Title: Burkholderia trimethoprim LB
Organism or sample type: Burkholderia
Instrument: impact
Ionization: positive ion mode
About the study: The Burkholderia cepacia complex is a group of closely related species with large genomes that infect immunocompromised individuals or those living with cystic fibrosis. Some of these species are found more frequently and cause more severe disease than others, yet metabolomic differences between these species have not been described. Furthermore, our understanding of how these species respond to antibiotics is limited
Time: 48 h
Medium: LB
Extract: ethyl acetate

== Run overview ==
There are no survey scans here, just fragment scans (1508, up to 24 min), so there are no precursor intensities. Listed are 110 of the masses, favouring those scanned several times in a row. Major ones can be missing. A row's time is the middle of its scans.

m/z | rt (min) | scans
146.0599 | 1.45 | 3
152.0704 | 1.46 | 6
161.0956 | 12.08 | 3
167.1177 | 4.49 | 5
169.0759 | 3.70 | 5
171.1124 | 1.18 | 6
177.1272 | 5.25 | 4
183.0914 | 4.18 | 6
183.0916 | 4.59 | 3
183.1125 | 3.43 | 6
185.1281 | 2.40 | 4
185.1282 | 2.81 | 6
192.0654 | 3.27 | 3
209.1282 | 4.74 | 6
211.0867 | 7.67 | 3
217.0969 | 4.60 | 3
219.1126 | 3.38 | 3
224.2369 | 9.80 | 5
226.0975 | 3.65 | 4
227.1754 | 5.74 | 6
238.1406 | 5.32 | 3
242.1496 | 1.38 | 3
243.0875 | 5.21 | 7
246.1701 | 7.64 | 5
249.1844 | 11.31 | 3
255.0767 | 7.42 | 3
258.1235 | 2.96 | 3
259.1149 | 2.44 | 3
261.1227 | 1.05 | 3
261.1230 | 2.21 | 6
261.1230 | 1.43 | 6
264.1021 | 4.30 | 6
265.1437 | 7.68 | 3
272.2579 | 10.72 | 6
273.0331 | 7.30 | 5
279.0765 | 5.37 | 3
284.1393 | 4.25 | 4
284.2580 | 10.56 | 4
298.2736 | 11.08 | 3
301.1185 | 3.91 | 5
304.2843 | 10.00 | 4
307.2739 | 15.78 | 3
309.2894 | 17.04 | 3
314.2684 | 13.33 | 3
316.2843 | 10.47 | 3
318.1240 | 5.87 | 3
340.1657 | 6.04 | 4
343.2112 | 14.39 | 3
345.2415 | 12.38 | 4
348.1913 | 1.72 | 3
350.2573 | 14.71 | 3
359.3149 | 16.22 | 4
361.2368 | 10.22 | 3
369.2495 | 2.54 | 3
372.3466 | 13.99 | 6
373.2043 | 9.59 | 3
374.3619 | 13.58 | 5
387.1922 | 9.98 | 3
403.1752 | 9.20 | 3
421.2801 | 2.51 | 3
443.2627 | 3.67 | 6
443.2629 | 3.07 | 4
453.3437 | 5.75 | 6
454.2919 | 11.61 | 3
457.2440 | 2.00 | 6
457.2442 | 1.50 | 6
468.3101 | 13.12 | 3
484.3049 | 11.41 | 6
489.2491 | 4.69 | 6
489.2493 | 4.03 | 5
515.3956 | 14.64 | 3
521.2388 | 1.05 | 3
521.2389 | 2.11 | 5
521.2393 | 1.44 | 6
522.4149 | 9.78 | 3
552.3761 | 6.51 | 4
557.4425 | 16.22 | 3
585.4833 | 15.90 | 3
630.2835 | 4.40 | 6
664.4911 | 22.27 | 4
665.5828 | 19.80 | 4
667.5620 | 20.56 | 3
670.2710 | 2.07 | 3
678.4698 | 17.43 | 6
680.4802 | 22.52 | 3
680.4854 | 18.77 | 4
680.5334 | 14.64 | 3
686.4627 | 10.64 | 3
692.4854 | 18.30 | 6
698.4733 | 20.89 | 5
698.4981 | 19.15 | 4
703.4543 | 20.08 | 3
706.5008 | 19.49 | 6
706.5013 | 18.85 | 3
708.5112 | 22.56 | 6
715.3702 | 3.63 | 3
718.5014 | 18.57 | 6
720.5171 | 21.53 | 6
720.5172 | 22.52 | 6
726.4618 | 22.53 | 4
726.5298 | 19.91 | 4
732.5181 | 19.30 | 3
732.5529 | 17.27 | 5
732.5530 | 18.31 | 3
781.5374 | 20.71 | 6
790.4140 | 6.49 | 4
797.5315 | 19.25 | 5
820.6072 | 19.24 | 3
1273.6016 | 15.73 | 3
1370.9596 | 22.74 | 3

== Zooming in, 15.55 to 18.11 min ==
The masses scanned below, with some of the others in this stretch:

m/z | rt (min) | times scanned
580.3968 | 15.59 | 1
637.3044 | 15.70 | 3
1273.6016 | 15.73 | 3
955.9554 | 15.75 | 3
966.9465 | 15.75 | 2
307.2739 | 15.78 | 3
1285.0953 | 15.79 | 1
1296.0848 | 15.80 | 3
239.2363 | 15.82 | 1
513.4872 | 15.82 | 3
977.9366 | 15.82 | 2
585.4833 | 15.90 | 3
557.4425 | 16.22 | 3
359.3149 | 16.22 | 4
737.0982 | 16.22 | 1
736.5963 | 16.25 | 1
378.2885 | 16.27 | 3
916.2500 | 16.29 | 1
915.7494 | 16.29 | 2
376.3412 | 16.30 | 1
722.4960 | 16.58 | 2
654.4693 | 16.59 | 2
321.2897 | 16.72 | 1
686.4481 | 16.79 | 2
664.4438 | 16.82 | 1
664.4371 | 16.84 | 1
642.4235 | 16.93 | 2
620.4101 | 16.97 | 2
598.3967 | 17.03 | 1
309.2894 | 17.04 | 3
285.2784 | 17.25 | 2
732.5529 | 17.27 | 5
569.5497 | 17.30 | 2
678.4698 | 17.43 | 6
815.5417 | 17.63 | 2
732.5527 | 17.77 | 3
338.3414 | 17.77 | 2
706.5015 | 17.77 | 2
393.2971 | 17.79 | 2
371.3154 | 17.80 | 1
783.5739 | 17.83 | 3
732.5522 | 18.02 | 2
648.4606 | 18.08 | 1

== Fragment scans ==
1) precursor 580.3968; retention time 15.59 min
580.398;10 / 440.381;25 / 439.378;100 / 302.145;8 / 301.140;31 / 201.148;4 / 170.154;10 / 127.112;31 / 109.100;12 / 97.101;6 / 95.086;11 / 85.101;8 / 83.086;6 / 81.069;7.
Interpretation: [M+H]+ of PE 24:0, C29H58NO8P (rule-based lipid annotation). Sum composition; the individual chains are not resolved.
Peak formulas, by exact mass: m/z 81.069 C6H9+; m/z 83.086 C6H11+; m/z 85.101 C6H13+; m/z 95.086 C7H11+; m/z 97.101 C7H13+; m/z 109.100 C8H13+; m/z 127.112 C8H15O+; m/z 170.154 C10H20NO+; m/z 201.148 C11H21O3+; m/z 301.140 C11H26O7P+; m/z 439.378 C27H51O4+; m/z 580.398 C29H59NO8P+ precursor

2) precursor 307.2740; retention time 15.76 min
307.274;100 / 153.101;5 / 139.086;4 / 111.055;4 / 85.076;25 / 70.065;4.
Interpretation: Level 4: C19H34N2O | [M+H]+.
Peak formulas, by exact mass: m/z 70.065 C4H8N+; m/z 85.076 C4H9N2+; m/z 111.055 C5H7N2O+; m/z 139.086 C7H11N2O+; m/z 153.101 C8H13N2O+; m/z 307.274 C19H35N2O+ precursor

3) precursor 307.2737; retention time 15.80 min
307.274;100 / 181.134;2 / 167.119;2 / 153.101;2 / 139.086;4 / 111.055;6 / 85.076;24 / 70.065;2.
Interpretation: Candidate ion formulas, none certain: C19H35N2O+, score 0.88. Top candidate: [M+H]+ of C19H34N2O. Assuming C19H35N2O+: fragment formulas: 181.134 C10H17N2O+, 167.119 C9H15N2O+, 153.101 C8H13N2O+, 139.086 C7H11N2O+, 111.055 C5H7N2O+, 85.076 C4H9N2+, 70.065 C4H8N+.

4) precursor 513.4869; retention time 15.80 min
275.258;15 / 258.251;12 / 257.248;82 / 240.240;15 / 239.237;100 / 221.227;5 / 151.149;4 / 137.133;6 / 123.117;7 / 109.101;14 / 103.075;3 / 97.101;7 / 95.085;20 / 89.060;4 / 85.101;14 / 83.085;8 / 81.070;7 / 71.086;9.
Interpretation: Composition C32H65O4+; not identified further. (p = 1.00). Class: Fatty Acyls.
Peak formulas, by exact mass: m/z 71.086 C5H11+; m/z 81.070 C6H9+; m/z 83.085 C6H11+; m/z 85.101 C6H13+; m/z 95.085 C7H11+; m/z 97.101 C7H13+; m/z 109.101 C8H13+; m/z 123.117 C9H15+; m/z 137.133 C10H17+; m/z 221.227 C16H29+; m/z 239.237 C16H31O+; m/z 257.248 C16H33O2+; m/z 275.258 C16H35O3+

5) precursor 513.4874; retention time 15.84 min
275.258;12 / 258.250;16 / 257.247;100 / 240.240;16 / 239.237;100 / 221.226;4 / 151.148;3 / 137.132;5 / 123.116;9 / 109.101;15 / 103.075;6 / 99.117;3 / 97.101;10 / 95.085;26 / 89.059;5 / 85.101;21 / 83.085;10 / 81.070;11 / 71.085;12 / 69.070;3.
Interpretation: Composition C32H65O4+; not identified further. (p = 1.00). Class: Fatty Acyls.
Peak formulas, by exact mass: m/z 71.085 C5H11+; m/z 81.070 C6H9+; m/z 83.085 C6H11+; m/z 85.101 C6H13+; m/z 95.085 C7H11+; m/z 97.101 C7H13+; m/z 103.075 C5H11O2+; m/z 109.101 C8H13+; m/z 123.116 C9H15+; m/z 137.132 C10H17+; m/z 221.226 C16H29+; m/z 239.237 C16H31O+; m/z 257.247 C16H33O2+; m/z 275.258 C16H35O3+

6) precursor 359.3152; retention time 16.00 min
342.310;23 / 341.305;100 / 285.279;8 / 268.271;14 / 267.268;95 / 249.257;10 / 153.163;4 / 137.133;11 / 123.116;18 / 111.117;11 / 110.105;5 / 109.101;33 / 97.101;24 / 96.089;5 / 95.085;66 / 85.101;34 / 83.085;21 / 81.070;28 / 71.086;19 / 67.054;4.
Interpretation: [M+H]+ of C21H42O4. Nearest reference: MG 18:0; the fit is partial. Compound class: monoacylglycerol.
Peak formulas, by exact mass: m/z 67.054 C5H7+; m/z 71.086 C5H11+; m/z 81.070 C6H9+; m/z 83.085 C6H11+; m/z 85.101 C6H13+; m/z 95.085 C7H11+; m/z 97.101 C7H13+; m/z 109.101 C8H13+; m/z 111.117 C8H15+; m/z 123.116 C9H15+; m/z 137.133 C10H17+; m/z 249.257 C18H33+; m/z 267.268 C18H35O+ (C3H8O3 lost); m/z 285.279 C18H37O2+ (C3H6O2 lost); m/z 341.305 C21H41O3+ (H2O lost)

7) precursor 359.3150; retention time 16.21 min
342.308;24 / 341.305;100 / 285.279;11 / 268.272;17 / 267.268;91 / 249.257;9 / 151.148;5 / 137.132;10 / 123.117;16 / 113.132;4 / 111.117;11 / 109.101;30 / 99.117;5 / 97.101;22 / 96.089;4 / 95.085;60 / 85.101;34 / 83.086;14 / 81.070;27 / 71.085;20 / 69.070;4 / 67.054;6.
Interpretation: [M+H]+ of MG 18:0, C21H42O4; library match, given at the level the spectrum supports. Belongs to monoacylglycerol.
Peak formulas, by exact mass: m/z 67.054 C5H7+; m/z 69.070 C5H9+; m/z 71.085 C5H11+; m/z 81.070 C6H9+; m/z 83.086 C6H11+; m/z 85.101 C6H13+; m/z 95.085 C7H11+; m/z 97.101 C7H13+; m/z 99.117 C7H15+; m/z 109.101 C8H13+; m/z 111.117 C8H15+; m/z 123.117 C9H15+; m/z 137.132 C10H17+; m/z 151.148 C11H19+; m/z 249.257 C18H33+; m/z 267.268 C18H35O+ (C3H8O3 lost); m/z 285.279 C18H37O2+ (C3H6O2 lost); m/z 341.305 C21H41O3+ (H2O lost)

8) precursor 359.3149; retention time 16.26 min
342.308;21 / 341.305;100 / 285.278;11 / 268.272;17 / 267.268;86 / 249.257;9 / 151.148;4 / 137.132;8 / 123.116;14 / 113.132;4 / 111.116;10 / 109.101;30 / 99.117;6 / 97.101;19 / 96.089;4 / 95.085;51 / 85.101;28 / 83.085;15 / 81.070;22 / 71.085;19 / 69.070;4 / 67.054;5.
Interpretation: C21H42O4, seen as [M+H]+: MG 18:0. Branching and the place of the chain on the backbone are not determined. (monoacylglycerol).
Peak formulas, by exact mass: m/z 67.054 C5H7+; m/z 69.070 C5H9+; m/z 71.085 C5H11+; m/z 81.070 C6H9+; m/z 83.085 C6H11+; m/z 85.101 C6H13+; m/z 95.085 C7H11+; m/z 97.101 C7H13+; m/z 99.117 C7H15+; m/z 109.101 C8H13+; m/z 111.116 C8H15+; m/z 123.116 C9H15+; m/z 137.132 C10H17+; m/z 151.148 C11H19+; m/z 249.257 C18H33+; m/z 267.268 C18H35O+ (C3H8O3 lost); m/z 285.278 C18H37O2+ (C3H6O2 lost); m/z 341.305 C21H41O3+ (H2O lost)

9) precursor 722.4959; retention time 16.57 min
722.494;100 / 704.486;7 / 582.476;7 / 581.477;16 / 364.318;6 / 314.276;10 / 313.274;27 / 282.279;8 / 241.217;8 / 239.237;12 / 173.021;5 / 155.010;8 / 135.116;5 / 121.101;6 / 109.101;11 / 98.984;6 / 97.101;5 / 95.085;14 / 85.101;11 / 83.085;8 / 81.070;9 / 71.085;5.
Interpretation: Likely the lipid PS 31:0 (C37H72NO10P, [M+H]+). (p = 0.76).
Peak formulas, by exact mass: m/z 71.085 C5H11+; m/z 81.070 C6H9+; m/z 83.085 C6H11+; m/z 85.101 C6H13+; m/z 95.085 C7H11+; m/z 97.101 C7H13+; m/z 98.984 H4O4P+; m/z 109.101 C8H13+; m/z 121.101 C9H13+; m/z 135.116 C10H15+; m/z 155.010 C3H8O5P+; m/z 173.021 C3H10O6P+; m/z 239.237 C16H31O+; m/z 241.217 C15H29O2+; m/z 282.279 C18H36NO+; m/z 313.274 C19H37O3+; m/z 581.477 C35H65O6+; m/z 704.486 C37H71NO9P+ (H2O lost); m/z 722.494 C37H73NO10P+ precursor

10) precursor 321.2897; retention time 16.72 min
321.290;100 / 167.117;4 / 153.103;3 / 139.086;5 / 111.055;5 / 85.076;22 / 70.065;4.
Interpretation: Composition C20H37N2O+; not identified further. (p = 0.98).
Peak formulas, by exact mass: m/z 70.065 C4H8N+; m/z 85.076 C4H9N2+; m/z 111.055 C5H7N2O+; m/z 139.086 C7H11N2O+; m/z 153.103 C8H13N2O+; m/z 167.117 C9H15N2O+; m/z 321.290 C20H37N2O+ precursor

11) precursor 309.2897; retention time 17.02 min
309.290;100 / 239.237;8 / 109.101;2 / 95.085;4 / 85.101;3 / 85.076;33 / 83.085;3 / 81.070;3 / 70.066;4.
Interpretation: Best ion formula, uncertain: C19H37N2O+. (p = 0.80).
Peak formulas, by exact mass: m/z 70.066 C4H8N+; m/z 81.070 C6H9+; m/z 83.085 C6H11+; m/z 85.076 C4H9N2+; m/z 85.101 C6H13+; m/z 95.085 C7H11+; m/z 109.101 C8H13+; m/z 239.237 C16H31O+ (C3H6N2 lost); m/z 309.290 C19H37N2O+ precursor

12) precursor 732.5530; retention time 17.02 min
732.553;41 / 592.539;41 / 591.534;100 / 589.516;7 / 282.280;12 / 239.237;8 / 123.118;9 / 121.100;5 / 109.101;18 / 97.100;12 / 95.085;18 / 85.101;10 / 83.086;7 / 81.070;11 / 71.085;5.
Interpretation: PE 35:1, C40H78NO8P, [M+H]+; phosphatidylethanolamine by its class-specific fragments.
Peak formulas, by exact mass: m/z 71.085 C5H11+; m/z 81.070 C6H9+; m/z 83.086 C6H11+; m/z 85.101 C6H13+; m/z 95.085 C7H11+; m/z 97.100 C7H13+; m/z 109.101 C8H13+; m/z 123.118 C9H15+; m/z 239.237 C16H31O+; m/z 282.280 C18H36NO+; m/z 589.516 C38H69O4+; m/z 591.534 C38H71O4+; m/z 732.553 C40H79NO8P+ precursor

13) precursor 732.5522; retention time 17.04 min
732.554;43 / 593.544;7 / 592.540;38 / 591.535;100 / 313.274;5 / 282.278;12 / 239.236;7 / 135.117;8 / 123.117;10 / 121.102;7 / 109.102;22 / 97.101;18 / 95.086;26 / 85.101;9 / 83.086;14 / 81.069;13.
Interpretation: [M+H]+ of PE 35:1, C40H78NO8P (rule-based lipid annotation).
Peak formulas, by exact mass: m/z 81.069 C6H9+; m/z 83.086 C6H11+; m/z 85.101 C6H13+; m/z 95.086 C7H11+; m/z 97.101 C7H13+; m/z 109.102 C8H13+; m/z 121.102 C9H13+; m/z 123.117 C9H15+; m/z 135.117 C10H15+; m/z 239.236 C16H31O+; m/z 282.278 C18H36NO+; m/z 313.274 C19H37O3+; m/z 591.535 C38H71O4+; m/z 732.554 C40H79NO8P+ precursor

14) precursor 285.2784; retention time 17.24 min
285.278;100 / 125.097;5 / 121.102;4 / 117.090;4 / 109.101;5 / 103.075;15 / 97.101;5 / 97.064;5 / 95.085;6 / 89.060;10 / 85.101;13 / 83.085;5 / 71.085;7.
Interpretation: Composition C18H37O2+; not identified further. (p = 1.00). Class: Fatty Acyls.
Peak formulas, by exact mass: m/z 71.085 C5H11+; m/z 83.085 C6H11+; m/z 85.101 C6H13+; m/z 95.085 C7H11+; m/z 97.064 C6H9O+; m/z 97.101 C7H13+; m/z 103.075 C5H11O2+; m/z 109.101 C8H13+; m/z 117.090 C6H13O2+; m/z 125.097 C8H13O+; m/z 285.278 C18H37O2+ precursor

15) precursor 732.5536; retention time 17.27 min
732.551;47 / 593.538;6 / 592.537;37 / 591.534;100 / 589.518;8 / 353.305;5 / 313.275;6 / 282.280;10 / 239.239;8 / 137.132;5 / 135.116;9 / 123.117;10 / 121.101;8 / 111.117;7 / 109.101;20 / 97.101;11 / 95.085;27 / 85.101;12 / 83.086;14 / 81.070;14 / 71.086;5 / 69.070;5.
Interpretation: PE 35:1, C40H78NO8P, [M+H]+; phosphatidylethanolamine by its class-specific fragments.
Peak formulas, by exact mass: m/z 69.070 C5H9+; m/z 71.086 C5H11+; m/z 81.070 C6H9+; m/z 83.086 C6H11+; m/z 85.101 C6H13+; m/z 95.085 C7H11+; m/z 97.101 C7H13+; m/z 109.101 C8H13+; m/z 111.117 C8H15+; m/z 121.101 C9H13+; m/z 123.117 C9H15+; m/z 135.116 C10H15+; m/z 137.132 C10H17+; m/z 282.280 C18H36NO+; m/z 313.275 C19H37O3+; m/z 353.305 C22H41O3+; m/z 589.518 C38H69O4+; m/z 591.534 C38H71O4+; m/z 732.551 C40H79NO8P+ precursor

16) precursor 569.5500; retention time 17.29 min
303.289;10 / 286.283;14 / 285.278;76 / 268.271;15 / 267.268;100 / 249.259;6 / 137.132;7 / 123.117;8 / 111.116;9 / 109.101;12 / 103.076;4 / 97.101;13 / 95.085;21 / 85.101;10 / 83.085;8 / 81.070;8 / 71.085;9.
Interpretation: Composition C36H73O4+; not identified further. (p = 1.00).
Peak formulas, by exact mass: m/z 71.085 C5H11+; m/z 81.070 C6H9+; m/z 83.085 C6H11+; m/z 85.101 C6H13+; m/z 95.085 C7H11+; m/z 97.101 C7H13+; m/z 109.101 C8H13+; m/z 111.116 C8H15+; m/z 123.117 C9H15+; m/z 137.132 C10H17+; m/z 249.259 C18H33+; m/z 267.268 C18H35O+; m/z 285.278 C18H37O2+; m/z 303.289 C18H39O3+

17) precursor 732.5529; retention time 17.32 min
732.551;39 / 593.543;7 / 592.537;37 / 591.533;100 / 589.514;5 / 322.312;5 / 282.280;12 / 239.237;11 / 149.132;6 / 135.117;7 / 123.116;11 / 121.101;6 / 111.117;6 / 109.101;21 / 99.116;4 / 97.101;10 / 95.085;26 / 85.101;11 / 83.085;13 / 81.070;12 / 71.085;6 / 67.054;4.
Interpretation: [M+H]+ of PE 35:1, C40H78NO8P (rule-based lipid annotation).
Peak formulas, by exact mass: m/z 71.085 C5H11+; m/z 81.070 C6H9+; m/z 83.085 C6H11+; m/z 85.101 C6H13+; m/z 95.085 C7H11+; m/z 97.101 C7H13+; m/z 109.101 C8H13+; m/z 111.117 C8H15+; m/z 121.101 C9H13+; m/z 123.116 C9H15+; m/z 135.117 C10H15+; m/z 149.132 C11H17+; m/z 239.237 C16H31O+; m/z 282.280 C18H36NO+; m/z 591.533 C38H71O4+; m/z 732.551 C40H79NO8P+ precursor

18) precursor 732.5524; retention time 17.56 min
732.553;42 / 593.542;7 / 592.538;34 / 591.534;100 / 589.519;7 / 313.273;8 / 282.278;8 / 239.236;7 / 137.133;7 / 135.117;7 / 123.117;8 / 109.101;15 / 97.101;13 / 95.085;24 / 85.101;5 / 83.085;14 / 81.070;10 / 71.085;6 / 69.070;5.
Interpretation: [M+H]+ of PE 35:1, C40H78NO8P (rule-based lipid annotation).
Peak formulas, by exact mass: m/z 69.070 C5H9+; m/z 71.085 C5H11+; m/z 81.070 C6H9+; m/z 83.085 C6H11+; m/z 85.101 C6H13+; m/z 95.085 C7H11+; m/z 97.101 C7H13+; m/z 109.101 C8H13+; m/z 123.117 C9H15+; m/z 135.117 C10H15+; m/z 137.133 C10H17+; m/z 239.236 C16H31O+; m/z 282.278 C18H36NO+; m/z 313.273 C19H37O3+; m/z 589.519 C38H69O4+; m/z 591.534 C38H71O4+; m/z 732.553 C40H79NO8P+ precursor

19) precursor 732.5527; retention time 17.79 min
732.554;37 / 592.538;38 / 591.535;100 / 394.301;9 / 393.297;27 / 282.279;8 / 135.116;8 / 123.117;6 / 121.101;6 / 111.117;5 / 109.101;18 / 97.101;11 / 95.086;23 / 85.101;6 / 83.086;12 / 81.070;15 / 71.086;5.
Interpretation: Fragments are those of a phosphatidylethanolamine. Mass fits PE 35:1, C40H78NO8P, as [M+H]+.
Peak formulas, by exact mass: m/z 71.086 C5H11+; m/z 81.070 C6H9+; m/z 83.086 C6H11+; m/z 85.101 C6H13+; m/z 95.086 C7H11+; m/z 97.101 C7H13+; m/z 109.101 C8H13+; m/z 111.117 C8H15+; m/z 121.101 C9H13+; m/z 123.117 C9H15+; m/z 135.116 C10H15+; m/z 282.279 C18H36NO+; m/z 591.535 C38H71O4+; m/z 732.554 C40H79NO8P+ precursor

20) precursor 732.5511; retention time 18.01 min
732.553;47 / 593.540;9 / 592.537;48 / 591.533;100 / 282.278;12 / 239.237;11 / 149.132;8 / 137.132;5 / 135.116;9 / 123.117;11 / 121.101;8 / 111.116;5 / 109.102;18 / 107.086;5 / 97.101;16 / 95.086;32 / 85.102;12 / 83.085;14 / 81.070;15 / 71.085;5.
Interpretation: phosphatidylethanolamine; PE 35:1; C40H78NO8P; [M+H]+.
Peak formulas, by exact mass: m/z 71.085 C5H11+; m/z 81.070 C6H9+; m/z 83.085 C6H11+; m/z 85.102 C6H13+; m/z 95.086 C7H11+; m/z 97.101 C7H13+; m/z 107.086 C8H11+; m/z 109.102 C8H13+; m/z 111.116 C8H15+; m/z 121.101 C9H13+; m/z 123.117 C9H15+; m/z 135.116 C10H15+; m/z 137.132 C10H17+; m/z 149.132 C11H17+; m/z 239.237 C16H31O+; m/z 282.278 C18H36NO+; m/z 591.533 C38H71O4+; m/z 732.553 C40H79NO8P+ precursor

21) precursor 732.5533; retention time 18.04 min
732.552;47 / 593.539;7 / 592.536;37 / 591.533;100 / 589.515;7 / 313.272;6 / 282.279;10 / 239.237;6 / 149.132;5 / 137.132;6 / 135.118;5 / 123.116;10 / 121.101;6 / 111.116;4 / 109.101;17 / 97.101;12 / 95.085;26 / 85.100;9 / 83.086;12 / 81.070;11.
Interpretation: PE 35:1, C40H78NO8P, [M+H]+; phosphatidylethanolamine by its class-specific fragments.
Peak formulas, by exact mass: m/z 81.070 C6H9+; m/z 83.086 C6H11+; m/z 95.085 C7H11+; m/z 97.101 C7H13+; m/z 109.101 C8H13+; m/z 121.101 C9H13+; m/z 123.116 C9H15+; m/z 135.118 C10H15+; m/z 137.132 C10H17+; m/z 149.132 C11H17+; m/z 239.237 C16H31O+; m/z 282.279 C18H36NO+; m/z 313.272 C19H37O3+; m/z 589.515 C38H69O4+; m/z 591.533 C38H71O4+; m/z 732.552 C40H79NO8P+ precursor

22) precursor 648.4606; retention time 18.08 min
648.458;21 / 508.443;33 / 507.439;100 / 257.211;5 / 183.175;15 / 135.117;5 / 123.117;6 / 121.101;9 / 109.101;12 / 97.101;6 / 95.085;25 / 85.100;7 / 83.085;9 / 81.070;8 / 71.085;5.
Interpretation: [M+H]+ of PE 29:1, C34H66NO8P (rule-based lipid annotation).
Peak formulas, by exact mass: m/z 71.085 C5H11+; m/z 81.070 C6H9+; m/z 83.085 C6H11+; m/z 85.100 C6H13+; m/z 95.085 C7H11+; m/z 97.101 C7H13+; m/z 109.101 C8H13+; m/z 121.101 C9H13+; m/z 123.117 C9H15+; m/z 135.117 C10H15+; m/z 183.175 C12H23O+; m/z 257.211 C15H29O3+; m/z 507.439 C32H59O4+; m/z 648.458 C34H67NO8P+ precursor

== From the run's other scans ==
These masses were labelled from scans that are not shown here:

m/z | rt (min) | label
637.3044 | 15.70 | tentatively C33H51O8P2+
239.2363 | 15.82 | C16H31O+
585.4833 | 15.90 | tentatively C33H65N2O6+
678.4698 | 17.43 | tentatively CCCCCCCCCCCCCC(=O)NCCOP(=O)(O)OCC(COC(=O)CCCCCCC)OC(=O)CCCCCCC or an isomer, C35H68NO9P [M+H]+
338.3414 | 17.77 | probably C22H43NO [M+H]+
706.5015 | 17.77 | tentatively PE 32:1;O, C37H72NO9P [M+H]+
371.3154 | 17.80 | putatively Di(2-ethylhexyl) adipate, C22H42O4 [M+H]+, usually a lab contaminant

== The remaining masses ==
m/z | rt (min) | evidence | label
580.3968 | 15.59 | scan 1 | PE 24:0, C29H58NO8P [M+H]+
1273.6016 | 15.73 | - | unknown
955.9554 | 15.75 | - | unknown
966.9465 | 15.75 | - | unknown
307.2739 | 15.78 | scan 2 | probably C19H34N2O [M+H]+
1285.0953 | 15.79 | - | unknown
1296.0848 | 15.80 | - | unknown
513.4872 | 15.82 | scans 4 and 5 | C32H65O4+
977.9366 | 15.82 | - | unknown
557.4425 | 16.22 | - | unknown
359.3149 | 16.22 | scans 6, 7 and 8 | putatively MG 18:0, C21H42O4 [M+H]+
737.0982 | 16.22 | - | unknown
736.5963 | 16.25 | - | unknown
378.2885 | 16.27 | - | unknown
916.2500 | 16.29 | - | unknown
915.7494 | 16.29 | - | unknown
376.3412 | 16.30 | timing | probably [M+NH4]+ of the molecule that gives 359.3149 (putatively MG 18:0)
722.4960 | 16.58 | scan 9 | likely PS 31:0, C37H72NO10P [M+H]+
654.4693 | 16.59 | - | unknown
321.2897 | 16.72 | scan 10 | C20H37N2O+
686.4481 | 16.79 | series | likely a PEG-type polymer or detergent, one of a series 44.026 Da apart in neutral mass
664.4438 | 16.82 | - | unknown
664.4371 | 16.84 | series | likely a PEG-type polymer or detergent, one of a series 44.026 Da apart in neutral mass
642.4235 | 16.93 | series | likely a PEG-type polymer or detergent, one of a series 44.026 Da apart in neutral mass
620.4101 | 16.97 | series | likely a PEG-type polymer or detergent, one of a series 44.026 Da apart in neutral mass
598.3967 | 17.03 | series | likely a PEG-type polymer or detergent, one of a series 44.026 Da apart in neutral mass
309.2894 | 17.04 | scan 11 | tentatively C19H37N2O+
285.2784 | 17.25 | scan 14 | C18H37O2+
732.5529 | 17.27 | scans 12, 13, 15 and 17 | PE 35:1, C40H78NO8P [M+H]+
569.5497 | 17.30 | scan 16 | C36H73O4+
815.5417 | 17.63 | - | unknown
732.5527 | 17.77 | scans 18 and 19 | PE 35:1, C40H78NO8P [M+H]+
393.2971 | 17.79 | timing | probably [M+Na]+ of the molecule that gives 371.3154 (putatively Di(2-ethylhexyl) adipate), usually a lab contaminant
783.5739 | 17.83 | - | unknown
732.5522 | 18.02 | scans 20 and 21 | PE 35:1, C40H78NO8P [M+H]+
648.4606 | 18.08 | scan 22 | PE 29:1, C34H66NO8P [M+H]+

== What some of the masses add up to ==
- At 16.22 min, 2 masses probably come from one molecule, putatively MG 18:0 (C21H42O4): 359.3149 [M+H]+ and 376.3412 [M+NH4]+.
- At 17.80 min, 2 masses probably come from one molecule, putatively Di(2-ethylhexyl) adipate (C22H42O4), usually a lab contaminant: 371.3154 [M+H]+ and 393.2971 [M+Na]+.